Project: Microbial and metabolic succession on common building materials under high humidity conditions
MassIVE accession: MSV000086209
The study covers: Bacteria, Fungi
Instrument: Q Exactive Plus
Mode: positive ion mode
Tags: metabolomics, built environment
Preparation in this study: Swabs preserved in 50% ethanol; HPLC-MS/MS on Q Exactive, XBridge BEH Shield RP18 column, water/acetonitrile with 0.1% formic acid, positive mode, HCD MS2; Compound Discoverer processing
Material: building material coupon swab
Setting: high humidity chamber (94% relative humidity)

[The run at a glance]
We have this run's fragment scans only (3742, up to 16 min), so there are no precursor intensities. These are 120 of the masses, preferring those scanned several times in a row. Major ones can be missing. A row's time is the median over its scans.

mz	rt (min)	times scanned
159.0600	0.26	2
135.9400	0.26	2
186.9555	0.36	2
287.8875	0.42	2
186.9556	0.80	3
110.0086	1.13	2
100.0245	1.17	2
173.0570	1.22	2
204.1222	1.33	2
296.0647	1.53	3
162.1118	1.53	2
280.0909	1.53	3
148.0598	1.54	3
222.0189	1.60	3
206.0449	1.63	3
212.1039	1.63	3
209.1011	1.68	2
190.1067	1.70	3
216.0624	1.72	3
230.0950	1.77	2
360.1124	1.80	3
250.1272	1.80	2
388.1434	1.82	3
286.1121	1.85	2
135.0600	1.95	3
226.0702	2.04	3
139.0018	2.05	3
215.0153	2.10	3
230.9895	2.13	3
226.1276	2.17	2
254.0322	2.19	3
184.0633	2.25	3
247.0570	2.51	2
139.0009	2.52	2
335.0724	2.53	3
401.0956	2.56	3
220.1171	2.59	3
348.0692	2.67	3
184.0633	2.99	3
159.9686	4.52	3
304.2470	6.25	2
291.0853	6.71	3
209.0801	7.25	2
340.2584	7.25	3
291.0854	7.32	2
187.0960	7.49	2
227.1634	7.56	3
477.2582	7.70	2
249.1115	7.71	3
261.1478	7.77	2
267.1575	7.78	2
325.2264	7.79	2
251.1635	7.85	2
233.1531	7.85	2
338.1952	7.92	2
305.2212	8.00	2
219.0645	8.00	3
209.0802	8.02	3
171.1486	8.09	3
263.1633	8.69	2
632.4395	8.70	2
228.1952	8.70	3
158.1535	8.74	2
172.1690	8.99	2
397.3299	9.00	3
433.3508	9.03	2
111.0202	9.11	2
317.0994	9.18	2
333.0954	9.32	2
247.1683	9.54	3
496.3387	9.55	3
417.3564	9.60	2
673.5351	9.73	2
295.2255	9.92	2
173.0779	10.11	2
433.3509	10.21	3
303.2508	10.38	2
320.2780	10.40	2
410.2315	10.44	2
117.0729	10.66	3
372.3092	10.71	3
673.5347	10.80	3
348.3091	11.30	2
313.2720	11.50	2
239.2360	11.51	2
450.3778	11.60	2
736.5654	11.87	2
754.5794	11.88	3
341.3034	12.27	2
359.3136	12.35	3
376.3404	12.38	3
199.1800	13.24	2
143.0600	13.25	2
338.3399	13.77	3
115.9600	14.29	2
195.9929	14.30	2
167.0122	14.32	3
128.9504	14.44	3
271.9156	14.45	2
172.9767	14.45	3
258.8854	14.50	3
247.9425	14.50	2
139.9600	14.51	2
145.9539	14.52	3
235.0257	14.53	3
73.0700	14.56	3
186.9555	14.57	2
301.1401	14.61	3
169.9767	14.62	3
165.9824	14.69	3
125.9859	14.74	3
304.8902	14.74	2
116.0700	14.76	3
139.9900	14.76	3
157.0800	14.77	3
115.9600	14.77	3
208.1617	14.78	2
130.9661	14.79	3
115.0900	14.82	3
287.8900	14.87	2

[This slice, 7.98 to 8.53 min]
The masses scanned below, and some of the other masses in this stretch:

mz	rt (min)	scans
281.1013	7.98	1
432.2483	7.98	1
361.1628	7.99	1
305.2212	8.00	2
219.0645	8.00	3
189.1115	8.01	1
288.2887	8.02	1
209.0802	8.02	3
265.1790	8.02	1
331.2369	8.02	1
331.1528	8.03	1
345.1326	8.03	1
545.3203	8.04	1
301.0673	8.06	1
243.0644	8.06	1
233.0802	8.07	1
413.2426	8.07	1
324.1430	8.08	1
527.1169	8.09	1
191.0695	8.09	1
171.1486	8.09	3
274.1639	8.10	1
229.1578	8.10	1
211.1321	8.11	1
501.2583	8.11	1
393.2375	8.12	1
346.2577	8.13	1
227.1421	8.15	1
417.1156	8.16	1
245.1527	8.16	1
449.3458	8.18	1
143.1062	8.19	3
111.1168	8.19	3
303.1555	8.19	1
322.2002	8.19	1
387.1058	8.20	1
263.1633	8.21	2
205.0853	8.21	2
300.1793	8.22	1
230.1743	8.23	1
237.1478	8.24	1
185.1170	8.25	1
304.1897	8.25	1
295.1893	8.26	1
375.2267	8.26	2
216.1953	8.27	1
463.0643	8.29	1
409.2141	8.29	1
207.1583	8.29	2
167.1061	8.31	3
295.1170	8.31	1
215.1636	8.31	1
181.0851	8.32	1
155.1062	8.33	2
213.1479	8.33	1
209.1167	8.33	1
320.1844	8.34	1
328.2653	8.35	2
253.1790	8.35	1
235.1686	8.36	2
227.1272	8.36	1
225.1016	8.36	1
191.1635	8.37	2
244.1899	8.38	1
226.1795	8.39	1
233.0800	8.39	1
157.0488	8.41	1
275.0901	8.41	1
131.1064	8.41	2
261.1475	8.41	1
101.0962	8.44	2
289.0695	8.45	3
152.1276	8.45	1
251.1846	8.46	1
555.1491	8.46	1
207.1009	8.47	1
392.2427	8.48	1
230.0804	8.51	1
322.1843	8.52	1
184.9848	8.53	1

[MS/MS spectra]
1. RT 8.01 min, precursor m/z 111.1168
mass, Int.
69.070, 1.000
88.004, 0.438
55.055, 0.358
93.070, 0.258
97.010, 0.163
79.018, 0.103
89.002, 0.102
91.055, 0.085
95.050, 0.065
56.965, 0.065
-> Composition C8H15+; not identified further. Confidence 1.00.
Peak assignments:
69.070: C5H9+ (loss of C3H6)
55.055: C4H7+ (loss of C4H8)

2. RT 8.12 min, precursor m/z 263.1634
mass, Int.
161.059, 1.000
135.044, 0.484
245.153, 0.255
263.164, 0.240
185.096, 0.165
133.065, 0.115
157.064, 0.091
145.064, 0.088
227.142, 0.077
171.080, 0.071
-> Composition C16H23O3+; not identified further. Confidence 1.00.
Peak assignments:
263.164: C16H23O3+ precursor
245.153: C16H21O2+ (loss of H2O)
227.142: C16H19O+ (loss of 2 H2O)
185.096: C13H13O+
161.059: C10H9O2+ (loss of C6H14O)
145.064: C10H9O+ (loss of C6H14O2)
135.044: C8H7O2+ (loss of C8H16O)
133.065: C9H9O+ (loss of C7H14O2)

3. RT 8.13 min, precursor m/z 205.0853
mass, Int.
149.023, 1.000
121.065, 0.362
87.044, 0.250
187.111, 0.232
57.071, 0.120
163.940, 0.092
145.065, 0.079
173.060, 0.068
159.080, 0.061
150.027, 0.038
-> Composition C12H13O3+; not identified further. Confidence 1.00.
Peak assignments:
173.060: C11H9O2+ (loss of CH4O)
159.080: C11H11O+ (loss of CH2O2)
149.023: C8H5O3+ (loss of C4H8)
145.065: C10H9O+ (loss of C2H4O2)
121.065: C8H9O+ (loss of C4H4O2)
87.044: C4H7O2+ (loss of C8H6O)
57.071: C4H9+ (loss of C8H4O3)

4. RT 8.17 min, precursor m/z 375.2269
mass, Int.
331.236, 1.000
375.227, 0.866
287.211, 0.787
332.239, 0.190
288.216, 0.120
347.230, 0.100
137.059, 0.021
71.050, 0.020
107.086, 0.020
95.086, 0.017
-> Tentative formulas, best first: C21H31N2O4+, score 0.45.

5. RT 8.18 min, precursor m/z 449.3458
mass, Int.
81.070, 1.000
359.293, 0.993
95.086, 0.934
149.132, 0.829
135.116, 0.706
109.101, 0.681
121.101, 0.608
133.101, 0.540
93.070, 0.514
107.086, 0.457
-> Ion formula probably C24H49O7+. Confidence 0.65.
Peak assignments:
359.293: C24H39O2+
149.132: C11H17+
135.116: C10H15+
133.101: C10H13+
121.101: C9H13+
109.101: C8H13+
107.086: C8H11+
95.086: C7H11+
93.070: C7H9+
81.070: C6H9+

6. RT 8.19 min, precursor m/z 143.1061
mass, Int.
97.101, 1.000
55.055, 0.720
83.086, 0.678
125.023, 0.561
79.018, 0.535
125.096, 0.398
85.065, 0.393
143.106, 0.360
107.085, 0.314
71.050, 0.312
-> Likely formula C8H14O2 ([M+H]+, ion C8H15O2+). Confidence 0.78.
Peak assignments:
143.106: C8H15O2+ precursor
125.096: C8H13O+ (loss of H2O)
107.085: C8H11+ (loss of 2 H2O)
97.101: C7H13+ (loss of CH2O2)
85.065: C5H9O+ (loss of C3H6O)
83.086: C6H11+ (loss of C2H4O2)
71.050: C4H7O+ (loss of C4H8O)
55.055: C4H7+ (loss of C4H8O2)

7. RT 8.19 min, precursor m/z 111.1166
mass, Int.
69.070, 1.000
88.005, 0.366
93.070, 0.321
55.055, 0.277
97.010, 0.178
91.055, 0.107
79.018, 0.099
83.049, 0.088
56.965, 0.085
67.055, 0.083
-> Composition C8H15+; not identified further. Confidence 1.00.
Peak assignments:
69.070: C5H9+ (loss of C3H6)
67.055: C5H7+ (loss of C3H8)
55.055: C4H7+ (loss of C4H8)

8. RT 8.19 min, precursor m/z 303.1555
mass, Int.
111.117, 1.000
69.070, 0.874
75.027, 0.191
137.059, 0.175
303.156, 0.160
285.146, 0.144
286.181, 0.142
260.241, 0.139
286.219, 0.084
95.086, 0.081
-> Composition C16H24NaO4+; not identified further. This ion alone may not settle the call. Confidence 0.96.
Peak assignments:
303.156: C16H24NaO4+ precursor
285.146: C16H22NaO3+ (loss of H2O)
137.059: C8H9O2+ (loss of C8H15NaO2)
111.117: C8H15+ (loss of C8H9NaO4)
95.086: C7H11+
69.070: C5H9+

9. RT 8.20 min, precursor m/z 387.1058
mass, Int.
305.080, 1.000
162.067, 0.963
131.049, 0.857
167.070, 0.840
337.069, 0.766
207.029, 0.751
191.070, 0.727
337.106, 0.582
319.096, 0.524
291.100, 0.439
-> [M+H]+ of C20H18O8; a weak lead is Cleomiscosin B, COc1cc(C2Oc3c(c(OC)cc4ccc(=O)oc34)OC2CO)ccc1O or something close to it. Confidence 0.52. Likely class: Coumarinolignans.
Candidates for C20H18O8 [M+H]+, with the chance of each:
Cleomiscosin B, COc1cc(C2Oc3c(c(OC)cc4ccc(=O)oc34)OC2CO)ccc1O: 0.15
Cleomiscosin A, COc1cc(C2Oc3c(OC)cc4ccc(=O)oc4c3OC2CO)ccc1O: 0.10
something else: 0.75
Peak assignments:
337.069: C19H13O6+
305.080: C19H13O4+
291.100: C19H15O3+ (loss of CH4O5)
207.029: C10H7O5+ (loss of C10H12O3)
191.070: C11H11O3+ (loss of C9H8O5)
167.070: C9H11O3+
162.067: C10H10O2+•
131.049: C9H7O+

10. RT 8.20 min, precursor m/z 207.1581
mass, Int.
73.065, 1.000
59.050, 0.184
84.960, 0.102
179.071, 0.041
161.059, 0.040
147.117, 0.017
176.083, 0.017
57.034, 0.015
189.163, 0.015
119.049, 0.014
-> Likely formula C10H22O4 ([M+H]+, ion C10H23O4+). Confidence 0.98. Likely class: Organooxygen compounds.
Candidates for C10H22O4 [M+H]+, with the chance of each:
COCC(C)OCC(C)OCC(C)O: 0.44
2-[2-(2-methoxypropoxy)propoxy]propan-1-ol, COC(C)COC(C)COC(C)CO: 0.04
something else: 0.52
Peak assignments:
73.065: C4H9O+ (loss of C6H14O3)
59.050: C3H7O+ (loss of C7H16O3)

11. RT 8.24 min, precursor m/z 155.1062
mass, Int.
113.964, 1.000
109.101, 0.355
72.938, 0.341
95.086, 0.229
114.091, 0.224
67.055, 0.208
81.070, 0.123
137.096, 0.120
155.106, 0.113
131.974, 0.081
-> Likely formula C9H14O2 ([M+H]+, ion C9H15O2+). Much of the strong signal is not assigned to this ion.

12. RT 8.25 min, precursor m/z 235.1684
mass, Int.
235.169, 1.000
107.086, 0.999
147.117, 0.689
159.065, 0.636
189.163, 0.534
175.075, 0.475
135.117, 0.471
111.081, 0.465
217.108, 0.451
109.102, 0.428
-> Likely formula C15H22O2 ([M+H]+, ion C15H23O2+). Confidence 0.79.
Peak assignments:
235.169: C15H23O2+ precursor
189.163: C14H21+ (loss of CH2O2)
147.117: C11H15+ (loss of C4H8O2)
135.117: C10H15+ (loss of C5H8O2)
111.081: C7H11O+ (loss of C8H12O)
109.102: C8H13+ (loss of C7H10O2)
107.086: C8H11+ (loss of C7H12O2)

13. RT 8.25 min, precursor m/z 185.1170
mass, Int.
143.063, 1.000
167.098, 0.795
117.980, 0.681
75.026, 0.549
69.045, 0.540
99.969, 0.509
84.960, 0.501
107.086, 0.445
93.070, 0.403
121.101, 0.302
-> Neutral losses: CH2O2 + H2O to 121.101. By mass alone: 121.101 C9H13+, 107.086 C8H11+, 93.070 C7H9+.

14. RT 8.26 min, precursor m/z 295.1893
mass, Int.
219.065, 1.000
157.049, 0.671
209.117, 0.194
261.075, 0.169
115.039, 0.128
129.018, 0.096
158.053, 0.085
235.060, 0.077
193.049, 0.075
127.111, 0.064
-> Ion formula probably C17H27O4+. This scan alone may not settle the call. Much of the strong signal is not assigned to this ion.

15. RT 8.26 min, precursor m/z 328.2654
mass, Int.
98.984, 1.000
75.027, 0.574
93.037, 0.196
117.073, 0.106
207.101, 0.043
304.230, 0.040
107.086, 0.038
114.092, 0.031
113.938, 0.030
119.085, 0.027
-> Ion formula probably C19H38NOS+. This ion alone may not settle the call. Much of the strong signal is not assigned to this ion.

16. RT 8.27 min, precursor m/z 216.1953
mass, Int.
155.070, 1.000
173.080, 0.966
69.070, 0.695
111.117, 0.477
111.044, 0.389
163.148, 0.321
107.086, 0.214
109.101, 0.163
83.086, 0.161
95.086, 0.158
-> Likely formula C12H22O2 ([M+NH4]+, ion C12H26NO2+). Confidence 0.93.
Candidates for C12H22O2 [M+NH4]+, with the chance of each:
gamma-Dodecalactone, CCCCCCCCC1CCC(=O)O1: 0.06
5-heptyl-3-methyloxolan-2-one, CCCCCCCC1CC(C)C(=O)O1: 0.05
10-Methylundecan-4-olide, CC(C)CCCCCC1CCC(=O)O1: 0.03
something else: 0.86
Peak assignments:
163.148: C12H19+ (loss of 2 H2O + NH3)
111.117: C8H15+ (loss of C4H11NO2)
109.101: C8H13+
107.086: C8H11+
95.086: C7H11+
83.086: C6H11+ (loss of C6H15NO2)
69.070: C5H9+ (loss of C7H17NO2)

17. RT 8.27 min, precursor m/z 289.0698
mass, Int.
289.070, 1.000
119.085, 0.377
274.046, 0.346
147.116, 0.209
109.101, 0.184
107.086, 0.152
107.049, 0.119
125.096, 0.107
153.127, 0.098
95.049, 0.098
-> Likely formula C15H12O6 ([M+H]+, ion C15H13O6+).

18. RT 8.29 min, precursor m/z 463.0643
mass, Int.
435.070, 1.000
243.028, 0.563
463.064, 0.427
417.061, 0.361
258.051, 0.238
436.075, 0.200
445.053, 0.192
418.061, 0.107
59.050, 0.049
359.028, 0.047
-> Neutral losses: CO to 435.070, CH2O2 to 417.061. Tentative formulas, best first: C16H19N2O12S+, score 0.25.

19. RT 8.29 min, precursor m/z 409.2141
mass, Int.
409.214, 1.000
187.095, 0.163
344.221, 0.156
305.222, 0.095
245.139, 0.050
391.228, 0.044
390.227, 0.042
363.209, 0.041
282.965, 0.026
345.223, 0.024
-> Neutral losses: CH2O2 to 363.209.

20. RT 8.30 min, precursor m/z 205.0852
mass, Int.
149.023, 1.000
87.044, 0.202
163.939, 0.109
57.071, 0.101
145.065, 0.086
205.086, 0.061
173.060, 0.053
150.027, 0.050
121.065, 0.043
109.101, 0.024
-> [M+H-H2O]+ of C12H14O4; best candidate, uncertain: Monobutyl phthalate, CCCCOC(=O)c1ccccc1C(=O)O. Confidence 0.64.
Candidates for C12H14O4 [M+H-H2O]+, with the chance of each:
Monobutyl phthalate, CCCCOC(=O)c1ccccc1C(=O)O: 0.64
something else: 0.36
Peak assignments:
205.086: C12H13O3+ precursor
173.060: C11H9O2+ (loss of CH4O)
149.023: C8H5O3+ (loss of C4H8)
145.065: C10H9O+ (loss of C2H4O2)
121.065: C8H9O+ (loss of C4H4O2)
87.044: C4H7O2+ (loss of C8H6O)
57.071: C4H9+ (loss of C8H4O3)

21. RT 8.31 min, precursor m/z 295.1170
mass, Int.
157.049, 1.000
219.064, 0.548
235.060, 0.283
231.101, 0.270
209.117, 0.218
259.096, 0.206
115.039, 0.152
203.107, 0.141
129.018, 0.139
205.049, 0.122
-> [M+H]+ of C15H18O6; a weak lead is 3-(2,4-dihydroxypentyl)-8-hydroxy-6-methoxyisochromen-1-one, COc1cc(O)c2c(=O)oc(CC(O)CC(C)O)cc2c1 or something close to it. Confidence 0.70.
Candidates for C15H18O6 [M+H]+, with the chance of each:
3-(2,4-dihydroxypentyl)-8-hydroxy-6-methoxyisochromen-1-one, COc1cc(O)c2c(=O)oc(CC(O)CC(C)O)cc2c1: 0.18
something else: 0.82
Peak assignments:
259.096: C15H15O4+ (loss of 2 H2O)
235.060: C12H11O5+ (loss of C3H8O)
231.101: C14H15O3+ (loss of CH2O2 + H2O)
219.064: C12H11O4+ (loss of C3H8O2)
209.117: C12H17O3+ (loss of C3H2O3)
205.049: C11H9O4+ (loss of C4H10O2)
203.107: C13H15O2+ (loss of C2H4O4)
157.049: C7H9O4+ (loss of C8H10O2)
129.018: C5H5O4+ (loss of C10H14O2)
115.039: C5H7O3+ (loss of C10H12O3)

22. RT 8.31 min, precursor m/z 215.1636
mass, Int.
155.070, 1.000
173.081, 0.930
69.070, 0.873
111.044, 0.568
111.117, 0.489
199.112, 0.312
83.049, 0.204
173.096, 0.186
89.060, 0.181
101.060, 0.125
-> Ion formula probably C12H23O3+. Confidence 0.56.
Peak assignments:
111.117: C8H15+ (loss of C4H8O3)
111.044: C6H7O2+
101.060: C5H9O2+ (loss of C7H14O)
83.049: C5H7O+ (loss of C7H16O2)
69.070: C5H9+ (loss of C7H14O3)

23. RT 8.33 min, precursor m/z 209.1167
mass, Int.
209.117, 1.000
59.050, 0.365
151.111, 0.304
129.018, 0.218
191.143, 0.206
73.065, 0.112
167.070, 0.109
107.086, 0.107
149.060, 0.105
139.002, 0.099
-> Likely formula C12H16O3 ([M+H]+, ion C12H17O3+). Confidence 0.85.
Candidates for C12H16O3 [M+H]+, with the chance of each:
Anisyl butyrate, CCCC(=O)OCc1ccc(OC)cc1: 0.23
Cc1ccc(C(C)C)c(OC(=O)CO)c1 (in silico): 0.03
something else: 0.74
Peak assignments:
209.117: C12H17O3+ precursor
167.070: C9H11O3+ (loss of C3H6)
151.111: C10H15O+ (loss of C2H2O2)
149.060: C9H9O2+ (loss of C3H8O)
107.086: C8H11+ (loss of C4H6O3)
73.065: C4H9O+ (loss of C8H8O2)
59.050: C3H7O+ (loss of C9H10O2)

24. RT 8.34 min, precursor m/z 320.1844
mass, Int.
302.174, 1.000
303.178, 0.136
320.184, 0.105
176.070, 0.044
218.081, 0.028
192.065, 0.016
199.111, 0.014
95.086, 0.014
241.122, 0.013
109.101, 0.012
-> Composition C18H26NO4+; not identified further. Confidence 0.99.
Peak assignments:
320.184: C18H26NO4+ precursor
302.174: C18H24NO3+ (loss of H2O)
176.070: C10H10NO2+ (loss of C8H16O2)

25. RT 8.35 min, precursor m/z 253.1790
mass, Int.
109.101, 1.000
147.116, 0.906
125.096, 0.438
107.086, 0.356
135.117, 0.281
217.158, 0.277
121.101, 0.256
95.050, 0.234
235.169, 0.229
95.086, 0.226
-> Composition C15H25O3+; not identified further. Confidence 1.00.
Peak assignments:
235.169: C15H23O2+ (loss of H2O)
217.158: C15H21O+ (loss of 2 H2O)
147.116: C11H15+ (loss of C4H10O3)
135.117: C10H15+ (loss of C5H10O3)
125.096: C8H13O+ (loss of C7H12O2)
121.101: C9H13+ (loss of C6H12O3)
109.101: C8H13+ (loss of C7H12O3)
107.086: C8H11+ (loss of C7H14O3)
95.086: C7H11+ (loss of C8H14O3)
95.050: C6H7O+ (loss of C9H18O2)

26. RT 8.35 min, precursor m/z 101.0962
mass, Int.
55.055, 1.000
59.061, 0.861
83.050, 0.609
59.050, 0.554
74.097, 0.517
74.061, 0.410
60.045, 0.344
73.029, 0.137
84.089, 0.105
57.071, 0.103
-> Likely formula C6H12O ([M+H]+, ion C6H13O+).

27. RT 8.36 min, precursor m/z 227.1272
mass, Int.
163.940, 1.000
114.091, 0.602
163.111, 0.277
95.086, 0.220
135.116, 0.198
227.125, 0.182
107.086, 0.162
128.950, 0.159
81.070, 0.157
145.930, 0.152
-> Ion formula probably C12H19O4+. Much of the strong signal is not assigned to this ion.

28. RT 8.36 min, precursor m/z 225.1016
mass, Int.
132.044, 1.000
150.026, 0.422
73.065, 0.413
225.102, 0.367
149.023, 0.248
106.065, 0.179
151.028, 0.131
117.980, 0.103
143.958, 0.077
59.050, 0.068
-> Composition C14H13N2O+; not identified further.

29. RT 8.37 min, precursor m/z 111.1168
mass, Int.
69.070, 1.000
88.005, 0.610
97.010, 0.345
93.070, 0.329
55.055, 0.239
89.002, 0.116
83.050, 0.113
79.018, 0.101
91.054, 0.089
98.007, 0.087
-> Composition C8H15+; not identified further.

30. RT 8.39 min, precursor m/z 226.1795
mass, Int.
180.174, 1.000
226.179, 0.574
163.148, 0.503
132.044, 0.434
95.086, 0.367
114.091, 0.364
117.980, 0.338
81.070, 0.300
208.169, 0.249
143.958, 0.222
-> Composition C13H24NO2+; not identified further. Confidence 0.93.
Peak assignments:
226.179: C13H24NO2+ precursor
208.169: C13H22NO+ (loss of H2O)
180.174: C12H22N+ (loss of CH2O2)
163.148: C12H19+ (loss of CH5NO2)
114.091: C6H12NO+ (loss of C7H12O)
95.086: C7H11+ (loss of C6H13NO2)
81.070: C6H9+ (loss of C7H15NO2)

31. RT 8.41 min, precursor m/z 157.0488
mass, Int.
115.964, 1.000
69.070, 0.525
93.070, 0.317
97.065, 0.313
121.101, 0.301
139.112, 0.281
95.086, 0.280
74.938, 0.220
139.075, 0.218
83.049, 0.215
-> Ion formula probably C7H9O4+. This scan alone may not settle the call. Much of the strong signal is not assigned to this ion.

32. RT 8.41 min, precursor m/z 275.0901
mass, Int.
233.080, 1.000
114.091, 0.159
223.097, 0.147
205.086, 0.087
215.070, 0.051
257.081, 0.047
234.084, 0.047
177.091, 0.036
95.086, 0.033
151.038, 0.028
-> Composition C15H15O5+; not identified further. Confidence 1.00.
Peak assignments:
257.081: C15H13O4+ (loss of H2O)
233.080: C13H13O4+ (loss of C2H2O)
215.070: C13H11O3+ (loss of C2H4O2)
205.086: C12H13O3+ (loss of C3H2O2)

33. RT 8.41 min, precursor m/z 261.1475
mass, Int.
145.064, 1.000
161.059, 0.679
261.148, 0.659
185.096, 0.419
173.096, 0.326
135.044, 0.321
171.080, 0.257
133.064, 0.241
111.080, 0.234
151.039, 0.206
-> Composition C16H21O3+; not identified further. Confidence 1.00.
Peak assignments:
261.148: C16H21O3+ precursor
185.096: C13H13O+ (loss of C3H8O2)
173.096: C12H13O+ (loss of C4H8O2)
171.080: C12H11O+ (loss of C4H10O2)
161.059: C10H9O2+ (loss of C6H12O)
151.039: C8H7O3+ (loss of C8H14)
145.064: C10H9O+ (loss of C6H12O2)
135.044: C8H7O2+ (loss of C8H14O)
133.064: C9H9O+ (loss of C7H12O2)
111.080: C7H11O+ (loss of C9H10O2)

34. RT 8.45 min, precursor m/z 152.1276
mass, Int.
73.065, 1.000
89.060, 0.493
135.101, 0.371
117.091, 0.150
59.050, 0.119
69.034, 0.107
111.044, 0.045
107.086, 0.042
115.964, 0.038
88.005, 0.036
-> [M+NH4]+ of C6H14O3, probably 2-(2-Ethoxyethoxy)ethanol, CCOCCOCCO. Confidence 0.78. Likely class: Organooxygen compounds.
Candidates for C6H14O3 [M+NH4]+, with the chance of each:
2-(2-Ethoxyethoxy)ethanol, CCOCCOCCO: 0.78
something else: 0.22
Peak assignments:
135.101: C6H15O3+ (loss of NH3)
117.091: C6H13O2+ (loss of H2O + NH3)
89.060: C4H9O2+
73.065: C4H9O+ from *CCOCC
69.034: C4H5O+
59.050: C3H7O+

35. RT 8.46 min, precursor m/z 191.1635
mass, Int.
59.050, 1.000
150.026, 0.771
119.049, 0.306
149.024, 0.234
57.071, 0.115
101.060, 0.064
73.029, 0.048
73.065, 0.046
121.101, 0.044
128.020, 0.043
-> Ion formula probably C10H23O3+.

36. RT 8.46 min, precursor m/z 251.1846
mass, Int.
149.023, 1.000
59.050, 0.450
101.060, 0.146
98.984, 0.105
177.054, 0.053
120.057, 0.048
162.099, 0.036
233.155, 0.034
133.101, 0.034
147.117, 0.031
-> Ion formula probably C12H27O5+. This spectrum alone may not be enough to confirm it. Much of the strong signal is not assigned to this ion.

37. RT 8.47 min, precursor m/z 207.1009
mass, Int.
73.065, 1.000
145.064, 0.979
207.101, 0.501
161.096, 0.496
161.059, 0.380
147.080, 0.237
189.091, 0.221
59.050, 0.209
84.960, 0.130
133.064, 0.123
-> Composition C12H15O3+; not identified further. Confidence 1.00.
Peak assignments:
207.101: C12H15O3+ precursor
189.091: C12H13O2+ (loss of H2O)
161.096: C11H13O+ (loss of CH2O2)
161.059: C10H9O2+ (loss of C2H6O)
147.080: C10H11O+ (loss of C2H4O2)
145.064: C10H9O+ (loss of C2H6O2)
133.064: C9H9O+ (loss of C3H6O2)
73.065: C4H9O+ (loss of C8H6O2)
59.050: C3H7O+ (loss of C9H8O2)

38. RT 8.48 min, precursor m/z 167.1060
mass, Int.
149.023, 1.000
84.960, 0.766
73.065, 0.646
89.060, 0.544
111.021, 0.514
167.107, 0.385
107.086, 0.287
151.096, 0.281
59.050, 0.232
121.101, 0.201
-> Ion formula probably C10H15O2+.

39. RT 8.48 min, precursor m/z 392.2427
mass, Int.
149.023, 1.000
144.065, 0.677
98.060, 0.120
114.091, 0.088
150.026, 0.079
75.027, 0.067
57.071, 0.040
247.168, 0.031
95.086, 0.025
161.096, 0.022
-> Composition C22H34NO5+; not identified further. Confidence 0.92.
Peak assignments:
149.023: C8H5O3+
144.065: C6H10NO3+
114.091: C6H12NO+
98.060: C5H8NO+

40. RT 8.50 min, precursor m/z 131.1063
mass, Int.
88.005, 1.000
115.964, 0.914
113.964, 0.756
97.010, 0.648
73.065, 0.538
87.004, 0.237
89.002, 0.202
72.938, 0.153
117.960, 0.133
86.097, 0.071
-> Likely formula C7H14O2 ([M+H]+, ion C7H15O2+). Much of the strong signal is not assigned to this ion.

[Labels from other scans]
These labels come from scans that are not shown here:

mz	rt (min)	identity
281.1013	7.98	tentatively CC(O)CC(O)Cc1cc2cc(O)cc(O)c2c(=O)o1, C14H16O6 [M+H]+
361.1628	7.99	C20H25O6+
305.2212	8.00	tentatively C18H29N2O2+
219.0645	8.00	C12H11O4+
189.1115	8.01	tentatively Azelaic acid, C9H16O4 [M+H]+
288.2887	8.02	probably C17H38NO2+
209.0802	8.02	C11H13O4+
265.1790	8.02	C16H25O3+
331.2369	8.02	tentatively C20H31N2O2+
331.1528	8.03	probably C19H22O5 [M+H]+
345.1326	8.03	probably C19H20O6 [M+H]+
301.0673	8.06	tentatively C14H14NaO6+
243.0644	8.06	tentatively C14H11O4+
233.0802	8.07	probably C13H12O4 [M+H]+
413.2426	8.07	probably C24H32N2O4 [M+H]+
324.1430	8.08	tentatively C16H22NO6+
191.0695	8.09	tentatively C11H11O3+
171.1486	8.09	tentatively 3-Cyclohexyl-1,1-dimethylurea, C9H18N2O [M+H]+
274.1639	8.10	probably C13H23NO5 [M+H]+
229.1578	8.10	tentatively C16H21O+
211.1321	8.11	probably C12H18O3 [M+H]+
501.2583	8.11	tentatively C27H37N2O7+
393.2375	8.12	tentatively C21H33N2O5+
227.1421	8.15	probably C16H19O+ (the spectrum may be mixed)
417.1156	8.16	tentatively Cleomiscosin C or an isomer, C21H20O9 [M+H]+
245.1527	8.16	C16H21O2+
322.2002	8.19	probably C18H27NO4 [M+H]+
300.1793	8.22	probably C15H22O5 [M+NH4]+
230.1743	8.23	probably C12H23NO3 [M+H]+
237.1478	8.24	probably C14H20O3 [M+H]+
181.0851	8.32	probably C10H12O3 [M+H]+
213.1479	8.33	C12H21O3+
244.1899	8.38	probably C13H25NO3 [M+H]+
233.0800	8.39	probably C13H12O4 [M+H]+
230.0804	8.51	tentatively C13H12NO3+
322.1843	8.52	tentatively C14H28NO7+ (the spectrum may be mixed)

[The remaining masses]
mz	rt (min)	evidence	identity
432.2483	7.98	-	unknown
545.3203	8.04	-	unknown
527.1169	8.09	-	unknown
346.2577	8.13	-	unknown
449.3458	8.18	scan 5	tentatively C24H49O7+
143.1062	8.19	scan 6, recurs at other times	probably C8H14O2 [M+H]+ (perhaps background, or a peak's tail)
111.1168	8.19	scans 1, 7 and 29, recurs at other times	C8H15+ (perhaps background, or a peak's tail)
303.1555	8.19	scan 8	probably C16H24NaO4+
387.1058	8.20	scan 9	tentatively Cleomiscosin B or an isomer, C20H18O8 [M+H]+
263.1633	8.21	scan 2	C16H23O3+
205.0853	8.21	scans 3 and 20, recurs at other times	tentatively Monobutyl phthalate, C12H14O4 [M+H-H2O]+, usually a lab contaminant (perhaps background, or a peak's tail)
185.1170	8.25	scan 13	unknown
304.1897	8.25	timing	probably [M+H-H2O]+ of the molecule that gives 322.2002 (C18H27NO4)
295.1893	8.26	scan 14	tentatively C17H27O4+ (the spectrum may be mixed)
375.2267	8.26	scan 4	unknown
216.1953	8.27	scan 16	probably C12H22O2 [M+NH4]+
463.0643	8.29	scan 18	unknown
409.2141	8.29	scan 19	unknown
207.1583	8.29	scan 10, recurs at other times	probably C10H22O4 [M+H]+ (perhaps background, or a peak's tail)
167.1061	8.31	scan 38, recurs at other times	tentatively C10H15O2+ (perhaps background, or a peak's tail)
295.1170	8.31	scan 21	tentatively 3-(2,4-dihydroxypentyl)-8-hydroxy-6-methoxyisochromen-1-one or an isomer, C15H18O6 [M+H]+
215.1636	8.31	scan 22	tentatively C12H23O3+
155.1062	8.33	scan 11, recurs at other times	probably C9H14O2 [M+H]+ (the spectrum may be mixed) (perhaps background, or a peak's tail)
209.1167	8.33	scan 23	probably C12H16O3 [M+H]+
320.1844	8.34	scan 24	C18H26NO4+
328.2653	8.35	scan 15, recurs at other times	tentatively C19H38NOS+ (the spectrum may be mixed) (perhaps background, or a peak's tail)
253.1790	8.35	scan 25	C15H25O3+
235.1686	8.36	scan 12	probably C15H22O2 [M+H]+
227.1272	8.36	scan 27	tentatively C12H19O4+ (the spectrum may be mixed)
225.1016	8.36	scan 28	probably C14H13N2O+
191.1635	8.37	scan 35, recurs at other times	tentatively C10H23O3+ (perhaps background, or a peak's tail)
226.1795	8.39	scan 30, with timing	probably [M+H-H2O]+ of the molecule that gives 244.1899 (C13H25NO3)
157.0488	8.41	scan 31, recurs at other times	tentatively C7H9O4+ (the spectrum may be mixed) (perhaps background, or a peak's tail)
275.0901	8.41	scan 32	C15H15O5+
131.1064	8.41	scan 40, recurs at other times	probably C7H14O2 [M+H]+ (the spectrum may be mixed) (perhaps background, or a peak's tail)
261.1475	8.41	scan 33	C16H21O3+
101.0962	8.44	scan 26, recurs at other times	probably C6H12O [M+H]+ (perhaps background, or a peak's tail)
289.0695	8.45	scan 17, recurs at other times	probably C15H12O6 [M+H]+ (perhaps background, or a peak's tail)
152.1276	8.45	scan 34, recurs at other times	likely 2-(2-Ethoxyethoxy)ethanol, C6H14O3 [M+NH4]+, usually a lab contaminant (perhaps background, or a peak's tail)
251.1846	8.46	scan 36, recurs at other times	tentatively C12H27O5+ (the spectrum may be mixed) (perhaps background, or a peak's tail)
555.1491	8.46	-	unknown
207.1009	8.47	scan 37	C12H15O3+
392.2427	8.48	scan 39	C22H34NO5+
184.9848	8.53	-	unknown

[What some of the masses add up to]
- At 8.19 min, 2 masses probably come from one molecule, C18H27NO4: 322.2002 [M+H]+ and 304.1897 [M+H-H2O]+.
- At 8.38 min, 2 masses probably come from one molecule, C13H25NO3: 244.1899 [M+H]+ and 226.1795 [M+H-H2O]+.